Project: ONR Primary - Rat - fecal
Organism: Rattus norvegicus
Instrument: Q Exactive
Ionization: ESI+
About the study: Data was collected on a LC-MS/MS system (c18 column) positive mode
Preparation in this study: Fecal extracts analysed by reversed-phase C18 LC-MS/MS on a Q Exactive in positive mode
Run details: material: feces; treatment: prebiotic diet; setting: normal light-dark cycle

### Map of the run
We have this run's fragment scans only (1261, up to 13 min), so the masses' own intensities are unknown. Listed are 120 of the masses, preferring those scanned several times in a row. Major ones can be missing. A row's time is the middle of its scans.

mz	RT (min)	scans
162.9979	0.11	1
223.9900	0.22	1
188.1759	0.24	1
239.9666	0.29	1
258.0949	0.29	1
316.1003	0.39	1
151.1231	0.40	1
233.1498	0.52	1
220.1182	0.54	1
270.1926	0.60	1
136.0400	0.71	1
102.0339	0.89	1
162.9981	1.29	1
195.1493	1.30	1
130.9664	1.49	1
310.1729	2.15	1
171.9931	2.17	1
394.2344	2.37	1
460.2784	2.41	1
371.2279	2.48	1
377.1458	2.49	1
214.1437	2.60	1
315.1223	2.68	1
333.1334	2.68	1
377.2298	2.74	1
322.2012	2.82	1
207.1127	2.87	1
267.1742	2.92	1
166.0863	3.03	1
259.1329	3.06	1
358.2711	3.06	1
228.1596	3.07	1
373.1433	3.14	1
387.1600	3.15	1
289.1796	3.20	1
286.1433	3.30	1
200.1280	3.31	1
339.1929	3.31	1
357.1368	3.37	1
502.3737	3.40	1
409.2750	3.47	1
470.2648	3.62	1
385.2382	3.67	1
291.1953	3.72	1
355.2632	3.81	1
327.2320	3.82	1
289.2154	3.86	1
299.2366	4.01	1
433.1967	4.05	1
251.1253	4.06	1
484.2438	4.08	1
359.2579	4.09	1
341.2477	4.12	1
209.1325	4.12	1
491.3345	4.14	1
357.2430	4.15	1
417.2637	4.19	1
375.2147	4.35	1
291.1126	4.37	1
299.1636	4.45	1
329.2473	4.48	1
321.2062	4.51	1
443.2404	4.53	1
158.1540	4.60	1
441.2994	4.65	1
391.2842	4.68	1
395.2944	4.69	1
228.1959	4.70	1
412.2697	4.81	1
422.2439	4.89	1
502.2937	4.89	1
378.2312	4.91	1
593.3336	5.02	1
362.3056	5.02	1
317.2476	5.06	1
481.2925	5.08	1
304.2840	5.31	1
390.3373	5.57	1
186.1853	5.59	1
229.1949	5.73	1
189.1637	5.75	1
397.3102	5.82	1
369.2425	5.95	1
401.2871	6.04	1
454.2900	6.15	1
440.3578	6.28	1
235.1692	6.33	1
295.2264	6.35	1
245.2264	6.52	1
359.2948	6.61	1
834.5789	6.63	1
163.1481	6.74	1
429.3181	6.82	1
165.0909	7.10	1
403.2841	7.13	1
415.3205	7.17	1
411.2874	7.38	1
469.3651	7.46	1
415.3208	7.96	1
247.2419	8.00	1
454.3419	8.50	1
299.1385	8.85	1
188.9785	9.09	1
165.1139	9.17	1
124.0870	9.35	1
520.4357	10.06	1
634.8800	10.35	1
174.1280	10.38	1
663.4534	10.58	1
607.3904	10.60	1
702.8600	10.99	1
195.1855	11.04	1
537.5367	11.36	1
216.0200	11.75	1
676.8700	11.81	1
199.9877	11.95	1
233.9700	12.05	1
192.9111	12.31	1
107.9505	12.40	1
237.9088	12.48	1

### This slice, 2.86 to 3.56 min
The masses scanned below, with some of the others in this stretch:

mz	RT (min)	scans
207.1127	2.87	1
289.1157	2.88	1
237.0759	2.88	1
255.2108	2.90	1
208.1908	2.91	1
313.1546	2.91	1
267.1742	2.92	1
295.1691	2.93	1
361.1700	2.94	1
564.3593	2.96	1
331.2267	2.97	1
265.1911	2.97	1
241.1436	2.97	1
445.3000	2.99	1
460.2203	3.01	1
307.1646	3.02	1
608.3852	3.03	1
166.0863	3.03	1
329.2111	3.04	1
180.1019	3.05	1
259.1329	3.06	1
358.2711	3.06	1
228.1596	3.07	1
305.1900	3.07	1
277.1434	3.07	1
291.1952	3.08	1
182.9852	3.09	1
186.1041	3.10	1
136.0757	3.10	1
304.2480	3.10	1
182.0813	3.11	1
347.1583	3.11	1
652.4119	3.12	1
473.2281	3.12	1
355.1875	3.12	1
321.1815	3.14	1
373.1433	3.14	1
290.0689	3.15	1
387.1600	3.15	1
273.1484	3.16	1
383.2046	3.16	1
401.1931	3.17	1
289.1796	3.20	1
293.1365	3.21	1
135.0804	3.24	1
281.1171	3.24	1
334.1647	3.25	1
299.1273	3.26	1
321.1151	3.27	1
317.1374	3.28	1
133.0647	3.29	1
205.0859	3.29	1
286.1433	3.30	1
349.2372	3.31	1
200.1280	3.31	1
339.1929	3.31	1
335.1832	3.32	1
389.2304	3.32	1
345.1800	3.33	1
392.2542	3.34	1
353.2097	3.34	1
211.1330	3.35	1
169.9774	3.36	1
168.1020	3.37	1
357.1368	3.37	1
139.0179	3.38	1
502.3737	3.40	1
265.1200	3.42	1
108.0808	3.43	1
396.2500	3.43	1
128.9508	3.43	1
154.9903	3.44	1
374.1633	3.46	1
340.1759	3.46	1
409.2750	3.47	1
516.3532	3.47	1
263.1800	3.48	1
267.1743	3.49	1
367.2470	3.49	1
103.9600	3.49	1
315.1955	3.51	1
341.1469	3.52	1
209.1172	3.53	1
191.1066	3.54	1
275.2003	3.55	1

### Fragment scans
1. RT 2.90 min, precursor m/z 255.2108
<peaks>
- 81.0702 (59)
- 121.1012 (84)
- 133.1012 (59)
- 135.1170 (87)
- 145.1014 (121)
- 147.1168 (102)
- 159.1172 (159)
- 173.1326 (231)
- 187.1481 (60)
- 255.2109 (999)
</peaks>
Composition C19H27+; not identified further. (p = 1.00). Likely class: Steroids and steroid derivatives.
Assigned peaks:
  m/z 255.2109 C19H27+ (precursor)
  m/z 187.1481 C14H19+ (loss of C5H8)
  m/z 173.1326 C13H17+ (loss of C6H10)
  m/z 159.1172 C12H15+ (loss of C7H12)
  m/z 147.1168 C11H15+
  m/z 145.1014 C11H13+
  m/z 135.1170 C10H15+
  m/z 133.1012 C10H13+
  m/z 121.1012 C9H13+
  m/z 81.0702 C6H9+

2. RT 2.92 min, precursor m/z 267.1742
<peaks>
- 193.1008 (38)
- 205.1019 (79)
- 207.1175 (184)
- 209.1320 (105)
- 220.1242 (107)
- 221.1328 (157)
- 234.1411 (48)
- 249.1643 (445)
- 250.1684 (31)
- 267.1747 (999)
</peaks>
Composition C19H23O+; not identified further. (p = 0.99).
Assigned peaks:
  m/z 267.1747 C19H23O+ (precursor)
  m/z 249.1643 C19H21+ (loss of H2O)
  m/z 234.1411 C18H18+•
  m/z 221.1328 C17H17+ (loss of C2H6O)
  m/z 220.1242 C17H16+•
  m/z 209.1320 C16H17+ (loss of C3H6O)
  m/z 207.1175 C16H15+ (loss of C3H8O)
  m/z 205.1019 C16H13+
  m/z 193.1008 C15H13+ (loss of C4H10O)

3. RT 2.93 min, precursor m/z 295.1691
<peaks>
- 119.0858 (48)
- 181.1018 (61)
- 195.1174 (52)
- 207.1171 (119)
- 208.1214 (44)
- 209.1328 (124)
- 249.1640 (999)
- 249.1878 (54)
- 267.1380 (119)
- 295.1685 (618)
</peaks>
Composition C20H23O2+; not identified further. (p = 1.00).
Assigned peaks:
  m/z 295.1685 C20H23O2+ (precursor)
  m/z 267.1380 C18H19O2+ (loss of C2H4)
  m/z 249.1640 C19H21+ (loss of CH2O2)
  m/z 209.1328 C16H17+ (loss of C4H6O2)
  m/z 207.1171 C16H15+ (loss of C4H8O2)
  m/z 195.1174 C15H15+
  m/z 181.1018 C14H13+
  m/z 119.0858 C9H11+

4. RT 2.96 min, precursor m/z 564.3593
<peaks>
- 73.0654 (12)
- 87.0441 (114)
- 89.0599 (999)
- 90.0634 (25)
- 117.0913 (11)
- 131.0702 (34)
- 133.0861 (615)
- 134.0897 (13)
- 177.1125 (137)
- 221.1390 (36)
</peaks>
C24H50O13, seen as [M+NH4]+. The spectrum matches dodecaethylene glycol, OCCOCCOCCOCCOCCOCCOCCOCCOCCOCCOCCOCCO (MSI level 2). (Organooxygen compounds).
Assigned peaks:
  m/z 221.1390 C10H21O5+ (*CCOCCOCCOCCOCCO)
  m/z 177.1125 C8H17O4+ (*CCOCCOCCOCCO)
  m/z 133.0861 C6H13O3+ (*CCOCCOCCO)
  m/z 131.0702 C6H11O3+
  m/z 117.0913 C6H13O2+
  m/z 89.0599 C4H9O2+ (*CCOCCO)
  m/z 87.0441 C4H7O2+
  m/z 73.0654 C4H9O+

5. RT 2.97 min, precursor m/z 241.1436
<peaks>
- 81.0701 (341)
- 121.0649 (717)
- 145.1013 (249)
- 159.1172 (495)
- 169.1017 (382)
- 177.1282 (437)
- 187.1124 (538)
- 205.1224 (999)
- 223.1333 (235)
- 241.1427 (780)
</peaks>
Ion C13H21O4+, likely [M+H]+ of C13H20O4; structure open. (p = 0.79).
Assigned peaks:
  m/z 241.1427 C13H21O4+ (precursor)
  m/z 223.1333 C13H19O3+ (loss of H2O)
  m/z 205.1224 C13H17O2+ (loss of 2 H2O)
  m/z 187.1124 C13H15O+ (loss of 3 H2O)
  m/z 177.1282 C12H17O+ (loss of CH2O2 + H2O)
  m/z 169.1017 C13H13+
  m/z 159.1172 C12H15+
  m/z 145.1013 C11H13+
  m/z 121.0649 C8H9O+
  m/z 81.0701 C6H9+

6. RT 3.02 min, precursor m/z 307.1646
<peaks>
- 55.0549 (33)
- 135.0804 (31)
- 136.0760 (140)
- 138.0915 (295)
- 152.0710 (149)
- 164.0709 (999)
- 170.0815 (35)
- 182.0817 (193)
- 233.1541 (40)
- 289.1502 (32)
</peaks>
Composition C16H23N2O4+; not identified further. (p = 0.99).
Assigned peaks:
  m/z 233.1541 C15H21O2+ (loss of CH2N2O2)
  m/z 182.0817 C9H12NO3+
  m/z 164.0709 C9H10NO2+
  m/z 152.0710 C8H10NO2+
  m/z 138.0915 C8H12NO+
  m/z 136.0760 C8H10NO+

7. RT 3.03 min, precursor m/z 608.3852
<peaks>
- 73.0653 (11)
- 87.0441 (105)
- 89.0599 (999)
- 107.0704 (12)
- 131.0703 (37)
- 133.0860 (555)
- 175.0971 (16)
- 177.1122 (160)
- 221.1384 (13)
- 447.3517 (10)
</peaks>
Level 3: C26H54O14 | [M+NH4]+ | HO-PEG13-OH or isomer | OCCOCCOCCOCCOCCOCCOCCOCCOCCOCCOCCOCCOCCO.
Assigned peaks:
  m/z 221.1384 C10H21O5+
  m/z 177.1122 C8H17O4+
  m/z 133.0860 C6H13O3+
  m/z 89.0599 C4H9O2+
  m/z 87.0441 C4H7O2+
  m/z 73.0653 C4H9O+

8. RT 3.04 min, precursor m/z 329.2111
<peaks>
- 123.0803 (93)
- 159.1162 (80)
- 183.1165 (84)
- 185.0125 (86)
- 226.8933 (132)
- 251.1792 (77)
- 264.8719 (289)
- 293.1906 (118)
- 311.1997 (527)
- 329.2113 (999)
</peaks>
Composition C21H29O3+; not identified further. (p = 0.98). Likely class: Steroids and steroid derivatives.
Assigned peaks:
  m/z 329.2113 C21H29O3+ (precursor)
  m/z 311.1997 C21H27O2+ (loss of H2O)
  m/z 293.1906 C21H25O+ (loss of 2 H2O)
  m/z 251.1792 C19H23+ (loss of C2H6O3)
  m/z 183.1165 C14H15+
  m/z 159.1162 C12H15+
  m/z 123.0803 C8H11O+
Candidates for C21H28O3 [M+H]+, with the chance of each:
  Nomegestrol, CC(=O)C1(O)CCC2C3C=C(C)C4=CC(=O)CCC4C3CCC21C 22%
  CC12CCC3C(CCC4=C(CC=O)C(=O)CCC43C)C1CCC2=O 6%
  CC(=O)C1=CCC2C3CC=C4CC(O)CCC4(C)C3CC(=O)C12C 5%
  none of these 67%

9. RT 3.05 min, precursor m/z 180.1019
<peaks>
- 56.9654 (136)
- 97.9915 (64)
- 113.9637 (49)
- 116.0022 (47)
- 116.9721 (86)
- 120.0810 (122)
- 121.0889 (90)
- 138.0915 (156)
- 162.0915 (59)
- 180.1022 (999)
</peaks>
Composition C10H14NO2+; not identified further. May be an in-source fragment. (p = 0.99).
Assigned peaks:
  m/z 180.1022 C10H14NO2+ (precursor)
  m/z 162.0915 C10H12NO+ (loss of H2O)
  m/z 138.0915 C8H12NO+ (loss of C2H2O)
  m/z 121.0889 C8H11N+•
  m/z 120.0810 C8H10N+ (loss of C2H4O2)

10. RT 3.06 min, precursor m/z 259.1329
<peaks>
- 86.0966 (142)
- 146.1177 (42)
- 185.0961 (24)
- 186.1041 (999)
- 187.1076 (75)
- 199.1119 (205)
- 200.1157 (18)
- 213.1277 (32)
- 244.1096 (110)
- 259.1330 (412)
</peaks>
The ion is best explained as C16H19O3+.
Assigned peaks:
  m/z 259.1330 C16H19O3+ (precursor)
  m/z 244.1096 C15H16O3+•
  m/z 199.1119 C14H15O+ (loss of C2H4O2)
  m/z 186.1041 C13H14O+•

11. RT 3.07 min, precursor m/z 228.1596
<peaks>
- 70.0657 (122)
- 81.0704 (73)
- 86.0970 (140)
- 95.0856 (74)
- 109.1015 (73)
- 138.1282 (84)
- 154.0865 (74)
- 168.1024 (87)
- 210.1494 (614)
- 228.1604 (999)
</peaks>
Composition C12H22NO3+; not identified further. (p = 0.99).
Assigned peaks:
  m/z 228.1604 C12H22NO3+ (precursor)
  m/z 210.1494 C12H20NO2+ (loss of H2O)
  m/z 168.1024 C9H14NO2+ (loss of C3H8O)
  m/z 154.0865 C8H12NO2+ (loss of C4H10O)
  m/z 138.1282 C9H16N+ (loss of C3H6O3)
  m/z 109.1015 C8H13+
  m/z 95.0856 C7H11+
  m/z 86.0970 C5H12N+
  m/z 81.0704 C6H9+
  m/z 70.0657 C4H8N+

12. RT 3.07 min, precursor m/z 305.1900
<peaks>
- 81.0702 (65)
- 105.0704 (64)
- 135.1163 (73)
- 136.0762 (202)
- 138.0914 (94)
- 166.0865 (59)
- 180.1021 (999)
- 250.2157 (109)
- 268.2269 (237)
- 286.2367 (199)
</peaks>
Fragments with one fitting formula: 135.1163 C10H15+, 105.0704 C8H9+, 81.0702 C6H9+.

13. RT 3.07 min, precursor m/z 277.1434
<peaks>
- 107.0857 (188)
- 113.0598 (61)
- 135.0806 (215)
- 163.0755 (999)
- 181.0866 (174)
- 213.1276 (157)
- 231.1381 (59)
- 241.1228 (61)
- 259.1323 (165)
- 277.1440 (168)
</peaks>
Composition C16H21O4+; not identified further. (p = 1.00).
Assigned peaks:
  m/z 277.1440 C16H21O4+ (precursor)
  m/z 259.1323 C16H19O3+ (loss of H2O)
  m/z 241.1228 C16H17O2+ (loss of 2 H2O)
  m/z 231.1381 C15H19O2+ (loss of CH2O2)
  m/z 213.1276 C15H17O+ (loss of CH2O2 + H2O)
  m/z 181.0866 C10H13O3+ (loss of C6H8O)
  m/z 163.0755 C10H11O2+
  m/z 135.0806 C9H11O+
  m/z 113.0598 C6H9O2+
  m/z 107.0857 C8H11+

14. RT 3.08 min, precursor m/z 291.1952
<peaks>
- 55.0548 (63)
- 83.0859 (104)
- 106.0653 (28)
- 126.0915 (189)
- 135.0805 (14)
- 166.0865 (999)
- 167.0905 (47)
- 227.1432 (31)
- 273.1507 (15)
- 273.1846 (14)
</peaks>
Composition C18H27O3+; not identified further. This ion alone may not settle the call. Some main peaks are unassigned, so the spectrum may be mixed.

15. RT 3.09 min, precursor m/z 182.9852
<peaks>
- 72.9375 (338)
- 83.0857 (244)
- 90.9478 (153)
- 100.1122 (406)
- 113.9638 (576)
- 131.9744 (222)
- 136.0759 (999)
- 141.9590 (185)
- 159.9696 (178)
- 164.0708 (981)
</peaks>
Reads as iron adduct ion (FeC5H7N2O2+). This scan alone may not settle the call. (p = 0.92)

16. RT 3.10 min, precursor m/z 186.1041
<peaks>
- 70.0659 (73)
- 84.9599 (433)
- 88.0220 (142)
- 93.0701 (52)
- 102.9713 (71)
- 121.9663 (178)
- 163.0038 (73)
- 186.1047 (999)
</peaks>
Fragments with one fitting formula: 93.0701 C7H9+, 70.0659 C4H8N+. Commonly read as 70.0659 (proline immonium), though other structures fit.

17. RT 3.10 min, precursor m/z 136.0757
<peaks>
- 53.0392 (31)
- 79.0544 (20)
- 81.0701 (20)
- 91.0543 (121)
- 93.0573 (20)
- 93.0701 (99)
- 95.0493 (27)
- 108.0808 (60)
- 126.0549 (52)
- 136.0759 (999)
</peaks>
Composition C8H10NO+; not identified further. (p = 1.00).
Assigned peaks:
  m/z 136.0759 C8H10NO+ (precursor)
  m/z 108.0808 C7H10N+ (loss of CO)
  m/z 95.0493 C6H7O+ (loss of C2H3N)
  m/z 93.0701 C7H9+ (loss of HNCO)
  m/z 91.0543 C7H7+ (loss of CH3NO)
  m/z 81.0701 C6H9+ (loss of C2HNO)
  m/z 79.0544 C6H7+ (loss of C2H3NO)
  m/z 53.0392 C4H5+ (loss of C4H5NO)

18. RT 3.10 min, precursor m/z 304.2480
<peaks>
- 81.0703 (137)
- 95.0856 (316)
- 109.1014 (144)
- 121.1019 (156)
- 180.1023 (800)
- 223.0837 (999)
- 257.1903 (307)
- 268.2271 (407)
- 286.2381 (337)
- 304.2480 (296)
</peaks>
Tentative composition C16H34NO4+.

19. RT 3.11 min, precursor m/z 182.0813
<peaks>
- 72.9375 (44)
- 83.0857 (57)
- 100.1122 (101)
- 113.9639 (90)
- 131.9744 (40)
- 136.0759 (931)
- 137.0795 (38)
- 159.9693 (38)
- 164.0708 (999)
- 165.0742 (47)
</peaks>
Ion C9H12NO3+, likely [M+H]+ of C9H11NO3; structure open. (p = 0.86).
Assigned peaks:
  m/z 164.0708 C9H10NO2+ (loss of H2O)
  m/z 136.0759 C8H10NO+ (loss of CH2O2)
  m/z 83.0857 C6H11+ (loss of C3HNO3)
Candidates for C9H11NO3 [M+H]+, with the chance of each:
  Tyrosine, NC(Cc1ccc(O)cc1)C(=O)O 13%
  none of these 87%

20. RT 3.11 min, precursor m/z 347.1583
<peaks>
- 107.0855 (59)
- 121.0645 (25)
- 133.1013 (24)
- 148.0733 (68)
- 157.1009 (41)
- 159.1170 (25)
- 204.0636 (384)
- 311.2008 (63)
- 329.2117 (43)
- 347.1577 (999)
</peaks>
Tentative composition C16H24N2NaO5+. This scan alone may not settle the call. (p = 0.71).
Assigned peaks:
  m/z 347.1577 C16H24N2NaO5+ (precursor)
  m/z 204.0636 C9H11NNaO3+
  m/z 159.1170 C12H15+
  m/z 157.1009 C12H13+
  m/z 148.0733 C7H11NNaO+
  m/z 133.1013 C10H13+
  m/z 121.0645 C8H9O+
  m/z 107.0855 C8H11+

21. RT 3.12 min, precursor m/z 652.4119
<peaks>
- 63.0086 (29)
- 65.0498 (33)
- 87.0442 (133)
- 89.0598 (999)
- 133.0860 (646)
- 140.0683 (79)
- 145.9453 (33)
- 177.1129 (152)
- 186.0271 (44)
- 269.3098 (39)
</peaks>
Likely HO-PEG14-OH, OCCOCCOCCOCCOCCOCCOCCOCCOCCOCCOCCOCCOCCOCCO (C28H58O15, [M+NH4]+). (p = 0.85). Likely class: Organooxygen compounds.
Assigned peaks:
  m/z 177.1129 C8H17O4+ (*CCOCCOCCOCCO)
  m/z 133.0860 C6H13O3+ (*CCOCCOCCO)
  m/z 89.0598 C4H9O2+ (*CCOCCO)
  m/z 87.0442 C4H7O2+
Candidates for C28H58O15 [M+NH4]+, with the chance of each:
  HO-PEG14-OH, OCCOCCOCCOCCOCCOCCOCCOCCOCCOCCOCCOCCOCCOCCO 85%
  none of these 15%

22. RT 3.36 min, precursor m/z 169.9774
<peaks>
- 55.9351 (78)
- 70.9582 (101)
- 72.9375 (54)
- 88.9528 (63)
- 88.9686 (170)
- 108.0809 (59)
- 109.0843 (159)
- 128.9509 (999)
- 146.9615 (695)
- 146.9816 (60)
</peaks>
Likely inorganic or metal-containing ion. (p = 0.80)

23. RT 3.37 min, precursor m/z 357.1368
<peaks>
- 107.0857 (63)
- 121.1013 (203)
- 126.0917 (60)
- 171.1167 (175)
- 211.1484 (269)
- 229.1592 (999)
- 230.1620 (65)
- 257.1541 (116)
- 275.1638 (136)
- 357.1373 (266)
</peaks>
Ion C17H25O6S+, likely [M+H]+ of C17H24O6S; structure open. (p = 0.71).
Assigned peaks:
  m/z 357.1373 C17H25O6S+ (precursor)
  m/z 275.1638 C17H23O3+ (loss of H2O3S)
  m/z 257.1541 C17H21O2+
  m/z 229.1592 C16H21O+
  m/z 211.1484 C16H19+
  m/z 171.1167 C13H15+
  m/z 121.1013 C9H13+
  m/z 107.0857 C8H11+

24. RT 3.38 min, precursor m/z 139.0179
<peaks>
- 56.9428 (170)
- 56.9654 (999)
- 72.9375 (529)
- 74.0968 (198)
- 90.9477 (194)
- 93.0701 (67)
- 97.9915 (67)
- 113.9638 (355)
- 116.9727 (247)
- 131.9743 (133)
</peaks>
Likely inorganic or metal-containing ion. (p = 0.80)

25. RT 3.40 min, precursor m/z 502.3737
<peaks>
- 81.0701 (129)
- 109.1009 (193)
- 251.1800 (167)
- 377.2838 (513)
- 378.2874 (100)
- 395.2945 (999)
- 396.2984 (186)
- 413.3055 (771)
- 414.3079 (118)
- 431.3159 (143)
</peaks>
Ion C27H52NO7+, likely [M+NH4]+ of C27H48O7; structure open.

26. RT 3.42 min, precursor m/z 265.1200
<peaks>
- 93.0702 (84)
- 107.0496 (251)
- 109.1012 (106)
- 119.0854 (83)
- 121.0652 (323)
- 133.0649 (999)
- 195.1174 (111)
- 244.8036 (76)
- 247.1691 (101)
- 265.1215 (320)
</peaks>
Tentative composition C18H17O2+. (p = 0.80).
Assigned peaks:
  m/z 265.1215 C18H17O2+ (precursor)
  m/z 195.1174 C15H15+ (loss of C3H2O2)
  m/z 133.0649 C9H9O+
  m/z 121.0652 C8H9O+
  m/z 119.0854 C9H11+
  m/z 107.0496 C7H7O+
  m/z 93.0702 C7H9+

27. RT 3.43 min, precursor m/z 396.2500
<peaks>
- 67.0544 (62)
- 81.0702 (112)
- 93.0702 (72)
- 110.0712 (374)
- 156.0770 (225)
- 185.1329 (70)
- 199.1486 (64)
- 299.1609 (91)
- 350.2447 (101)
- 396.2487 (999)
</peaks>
Ion C20H34N3O5+, likely [M+H]+ of C20H33N3O5; structure open. This scan alone may not settle the call. (p = 0.84).
Assigned peaks:
  m/z 396.2487 C20H34N3O5+ (precursor)
  m/z 350.2447 C19H32N3O3+ (loss of CH2O2)
  m/z 299.1609 C14H23N2O5+ (loss of C6H11N)
  m/z 199.1486 C15H19+
  m/z 185.1329 C14H17+
  m/z 156.0770 C6H10N3O2+
  m/z 110.0712 C5H8N3+
  m/z 93.0702 C7H9+
  m/z 81.0702 C6H9+
  m/z 67.0544 C5H7+
Candidates for C20H33N3O5 [M+H]+, with the chance of each:
  O=C(O)CCCCCCCCCCCCC(=O)NC(Cc1cnc[nH]1)C(=O)O (in silico) 12%
  CCCCCCCCCCOC(=O)CCC(=O)NC(Cc1cnc[nH]1)C(=O)O (in silico) 3%
  none of these 85%

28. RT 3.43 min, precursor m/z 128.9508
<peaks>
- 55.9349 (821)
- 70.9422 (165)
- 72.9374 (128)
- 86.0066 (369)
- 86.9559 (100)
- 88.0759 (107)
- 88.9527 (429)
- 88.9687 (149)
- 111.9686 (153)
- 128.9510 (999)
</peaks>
Likely inorganic or metal-containing ion. (p = 0.80)

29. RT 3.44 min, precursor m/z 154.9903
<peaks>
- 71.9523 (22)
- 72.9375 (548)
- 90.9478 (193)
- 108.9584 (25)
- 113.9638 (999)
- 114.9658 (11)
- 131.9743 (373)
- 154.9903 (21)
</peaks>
Likely inorganic or metal-containing ion. (p = 0.80)

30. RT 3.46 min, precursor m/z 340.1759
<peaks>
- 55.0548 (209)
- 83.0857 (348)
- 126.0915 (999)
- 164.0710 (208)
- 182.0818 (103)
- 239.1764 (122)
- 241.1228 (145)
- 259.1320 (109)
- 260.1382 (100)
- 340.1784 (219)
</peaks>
Tentative composition C17H26NO6+. This scan alone may not settle the call. (p = 0.83).
Assigned peaks:
  m/z 340.1784 C17H26NO6+ (precursor)
  m/z 241.1228 C16H17O2+
  m/z 182.0818 C9H12NO3+
  m/z 164.0710 C9H10NO2+
  m/z 126.0915 C7H12NO+
  m/z 83.0857 C6H11+
  m/z 55.0548 C4H7+

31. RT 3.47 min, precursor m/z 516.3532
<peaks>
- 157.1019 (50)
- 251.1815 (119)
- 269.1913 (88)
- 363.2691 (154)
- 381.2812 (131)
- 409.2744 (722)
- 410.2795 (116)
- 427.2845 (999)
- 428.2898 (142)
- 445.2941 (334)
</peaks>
Ion C27H50NO8+, likely [M+NH4]+ of C27H46O8; structure open.

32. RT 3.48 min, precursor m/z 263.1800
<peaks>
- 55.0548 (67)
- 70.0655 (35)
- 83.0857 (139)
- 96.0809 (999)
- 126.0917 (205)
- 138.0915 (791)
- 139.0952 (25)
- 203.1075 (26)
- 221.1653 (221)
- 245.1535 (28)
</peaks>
Fragments with one fitting formula: 83.0857 C6H11+, 55.0548 C4H7+.

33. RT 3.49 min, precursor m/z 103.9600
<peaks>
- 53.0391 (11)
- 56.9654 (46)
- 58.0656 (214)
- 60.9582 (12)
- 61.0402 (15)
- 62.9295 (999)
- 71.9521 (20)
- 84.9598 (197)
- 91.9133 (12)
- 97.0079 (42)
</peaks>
Likely inorganic or metal-containing ion. (p = 0.80)

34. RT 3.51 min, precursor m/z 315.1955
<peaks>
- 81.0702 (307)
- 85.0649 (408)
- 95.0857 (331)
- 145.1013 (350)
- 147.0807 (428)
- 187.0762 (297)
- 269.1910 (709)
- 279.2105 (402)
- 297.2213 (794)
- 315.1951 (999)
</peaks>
Composition C20H27O3+; not identified further. (p = 1.00).
Assigned peaks:
  m/z 315.1951 C20H27O3+ (precursor)
  m/z 269.1910 C19H25O+ (loss of CH2O2)
  m/z 187.0762 C12H11O2+
  m/z 147.0807 C10H11O+
  m/z 145.1013 C11H13+
  m/z 95.0857 C7H11+
  m/z 85.0649 C5H9O+
  m/z 81.0702 C6H9+
Candidates, with the chance of each:
  CC(C)c1ccc2c(c1)C(=O)CC1C(C)(C(=O)O)CCCC21C as [M+H]+ 12%
  CC(C)(O)c1ccc2c(c1)C(O)CC1C(C)(C(=O)O)CCCC21C as [M+H-H2O]+ 9%
  12-Oxograndiflorenic acid, C=C1CC23CCC4C(C)(C(=O)O)CCCC4(C)C2=CC(=O)C1C3 as [M+H]+ 5%
  CC(C)c1ccc2c(c1)C(OO)CC1C(C)(C(=O)O)CCCC21C as [M+H-H2O]+ 4%
  none of these 70%

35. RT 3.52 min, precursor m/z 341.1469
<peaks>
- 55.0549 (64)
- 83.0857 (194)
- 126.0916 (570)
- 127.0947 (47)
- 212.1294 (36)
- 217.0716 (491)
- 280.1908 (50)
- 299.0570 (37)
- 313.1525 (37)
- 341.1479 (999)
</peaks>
Tentative composition C17H22N2NaO4+. This scan alone may not settle the call. (p = 0.76).
Assigned peaks:
  m/z 341.1479 C17H22N2NaO4+ (precursor)
  m/z 313.1525 C16H22N2NaO3+ (loss of CO)
  m/z 217.0716 C10H12NNaO3+•
  m/z 212.1294 C11H18NO3+
  m/z 126.0916 C7H12NO+
  m/z 83.0857 C6H11+
  m/z 55.0549 C4H7+

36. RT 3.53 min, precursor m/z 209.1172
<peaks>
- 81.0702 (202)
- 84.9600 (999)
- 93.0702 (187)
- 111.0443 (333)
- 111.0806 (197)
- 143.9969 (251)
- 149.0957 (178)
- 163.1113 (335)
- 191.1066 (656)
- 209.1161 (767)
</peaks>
Composition C12H17O3+; not identified further. (p = 0.99).
Assigned peaks:
  m/z 209.1161 C12H17O3+ (precursor)
  m/z 191.1066 C12H15O2+ (loss of H2O)
  m/z 163.1113 C11H15O+ (loss of CH2O2)
  m/z 149.0957 C10H13O+ (loss of C2H4O2)
  m/z 111.0806 C7H11O+ (loss of C5H6O2)
  m/z 111.0443 C6H7O2+ (loss of C6H10O)
  m/z 93.0702 C7H9+
  m/z 81.0702 C6H9+

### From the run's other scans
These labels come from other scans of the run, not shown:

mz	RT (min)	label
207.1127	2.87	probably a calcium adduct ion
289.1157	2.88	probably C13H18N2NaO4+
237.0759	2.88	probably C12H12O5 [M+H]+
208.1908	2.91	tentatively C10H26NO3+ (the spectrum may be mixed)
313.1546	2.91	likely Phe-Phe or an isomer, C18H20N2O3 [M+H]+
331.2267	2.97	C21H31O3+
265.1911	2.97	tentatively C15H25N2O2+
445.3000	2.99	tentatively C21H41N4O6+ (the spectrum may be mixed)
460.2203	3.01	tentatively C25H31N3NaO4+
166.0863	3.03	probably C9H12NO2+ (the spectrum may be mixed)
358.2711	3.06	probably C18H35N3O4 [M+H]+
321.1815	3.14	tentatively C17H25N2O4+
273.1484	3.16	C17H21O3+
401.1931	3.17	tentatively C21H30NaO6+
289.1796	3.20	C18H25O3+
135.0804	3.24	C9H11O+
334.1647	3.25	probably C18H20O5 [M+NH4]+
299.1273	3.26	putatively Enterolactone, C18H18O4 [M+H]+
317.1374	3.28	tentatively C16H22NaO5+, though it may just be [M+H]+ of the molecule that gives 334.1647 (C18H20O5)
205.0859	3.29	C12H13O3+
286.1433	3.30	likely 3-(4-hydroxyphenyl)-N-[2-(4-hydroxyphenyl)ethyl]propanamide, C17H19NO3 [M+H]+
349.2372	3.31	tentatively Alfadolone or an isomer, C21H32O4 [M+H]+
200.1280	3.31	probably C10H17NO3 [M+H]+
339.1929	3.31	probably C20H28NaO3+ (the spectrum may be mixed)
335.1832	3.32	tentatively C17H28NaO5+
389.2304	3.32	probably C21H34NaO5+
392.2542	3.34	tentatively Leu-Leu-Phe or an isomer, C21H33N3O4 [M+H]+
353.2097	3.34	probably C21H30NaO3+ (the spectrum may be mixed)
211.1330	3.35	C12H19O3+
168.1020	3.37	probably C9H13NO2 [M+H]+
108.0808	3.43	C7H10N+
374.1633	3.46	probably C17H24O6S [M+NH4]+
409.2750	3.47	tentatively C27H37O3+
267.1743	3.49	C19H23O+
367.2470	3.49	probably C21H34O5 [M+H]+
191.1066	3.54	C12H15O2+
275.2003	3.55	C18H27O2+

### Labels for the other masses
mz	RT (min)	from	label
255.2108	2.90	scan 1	C19H27+
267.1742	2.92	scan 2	C19H23O+
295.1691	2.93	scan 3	C20H23O2+
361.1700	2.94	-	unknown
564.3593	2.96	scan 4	putatively dodecaethylene glycol, C24H50O13 [M+NH4]+, usually a lab contaminant
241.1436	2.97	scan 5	probably C13H20O4 [M+H]+
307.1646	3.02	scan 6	C16H23N2O4+
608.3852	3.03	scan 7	tentatively HO-PEG13-OH or an isomer, C26H54O14 [M+NH4]+, usually a lab contaminant
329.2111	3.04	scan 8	C21H29O3+
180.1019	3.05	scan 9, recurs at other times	C10H14NO2+ (perhaps background, or a peak's tail)
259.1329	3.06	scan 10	C16H19O3+
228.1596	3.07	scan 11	C12H22NO3+
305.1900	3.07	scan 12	unknown
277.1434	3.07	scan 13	C16H21O4+
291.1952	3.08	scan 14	probably C18H27O3+ (the spectrum may be mixed)
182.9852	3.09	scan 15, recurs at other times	probably an iron adduct ion (perhaps background, or a peak's tail)
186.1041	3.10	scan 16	unknown
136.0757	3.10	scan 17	C8H10NO+
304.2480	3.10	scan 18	tentatively C16H34NO4+
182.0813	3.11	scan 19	probably C9H11NO3 [M+H]+
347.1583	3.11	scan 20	tentatively C16H24N2NaO5+
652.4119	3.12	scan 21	likely HO-PEG14-OH, C28H58O15 [M+NH4]+, usually a lab contaminant
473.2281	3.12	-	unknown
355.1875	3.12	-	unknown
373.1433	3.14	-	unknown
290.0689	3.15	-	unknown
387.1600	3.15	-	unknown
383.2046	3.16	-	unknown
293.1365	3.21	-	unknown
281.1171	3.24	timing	probably [M+H-H2O]+ of the molecule that gives 299.1273 (putatively Enterolactone)
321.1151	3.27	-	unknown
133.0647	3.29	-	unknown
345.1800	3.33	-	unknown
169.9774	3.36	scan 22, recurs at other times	probably an inorganic or metal-containing ion (perhaps background, or a peak's tail)
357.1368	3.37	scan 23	probably C17H24O6S [M+H]+
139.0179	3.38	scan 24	probably an inorganic or metal-containing ion
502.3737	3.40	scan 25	probably C27H48O7 [M+NH4]+
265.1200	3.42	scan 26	tentatively C18H17O2+
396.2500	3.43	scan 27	probably C20H33N3O5 [M+H]+
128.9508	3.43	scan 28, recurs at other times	probably an inorganic or metal-containing ion (perhaps background, or a peak's tail)
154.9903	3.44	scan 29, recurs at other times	probably an inorganic or metal-containing ion (perhaps background, or a peak's tail)
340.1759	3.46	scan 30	tentatively C17H26NO6+
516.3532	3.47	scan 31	probably C27H46O8 [M+NH4]+
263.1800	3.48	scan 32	unknown
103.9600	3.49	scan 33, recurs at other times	probably an inorganic or metal-containing ion (perhaps background, or a peak's tail)
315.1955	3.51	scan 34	C20H27O3+
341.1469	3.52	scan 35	tentatively C17H22N2NaO4+
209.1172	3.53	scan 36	C12H17O3+

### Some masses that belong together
- At 3.26 min, 2 masses probably come from one molecule, putatively Enterolactone (C18H18O4): 299.1273 [M+H]+ and 281.1171 [M+H-H2O]+.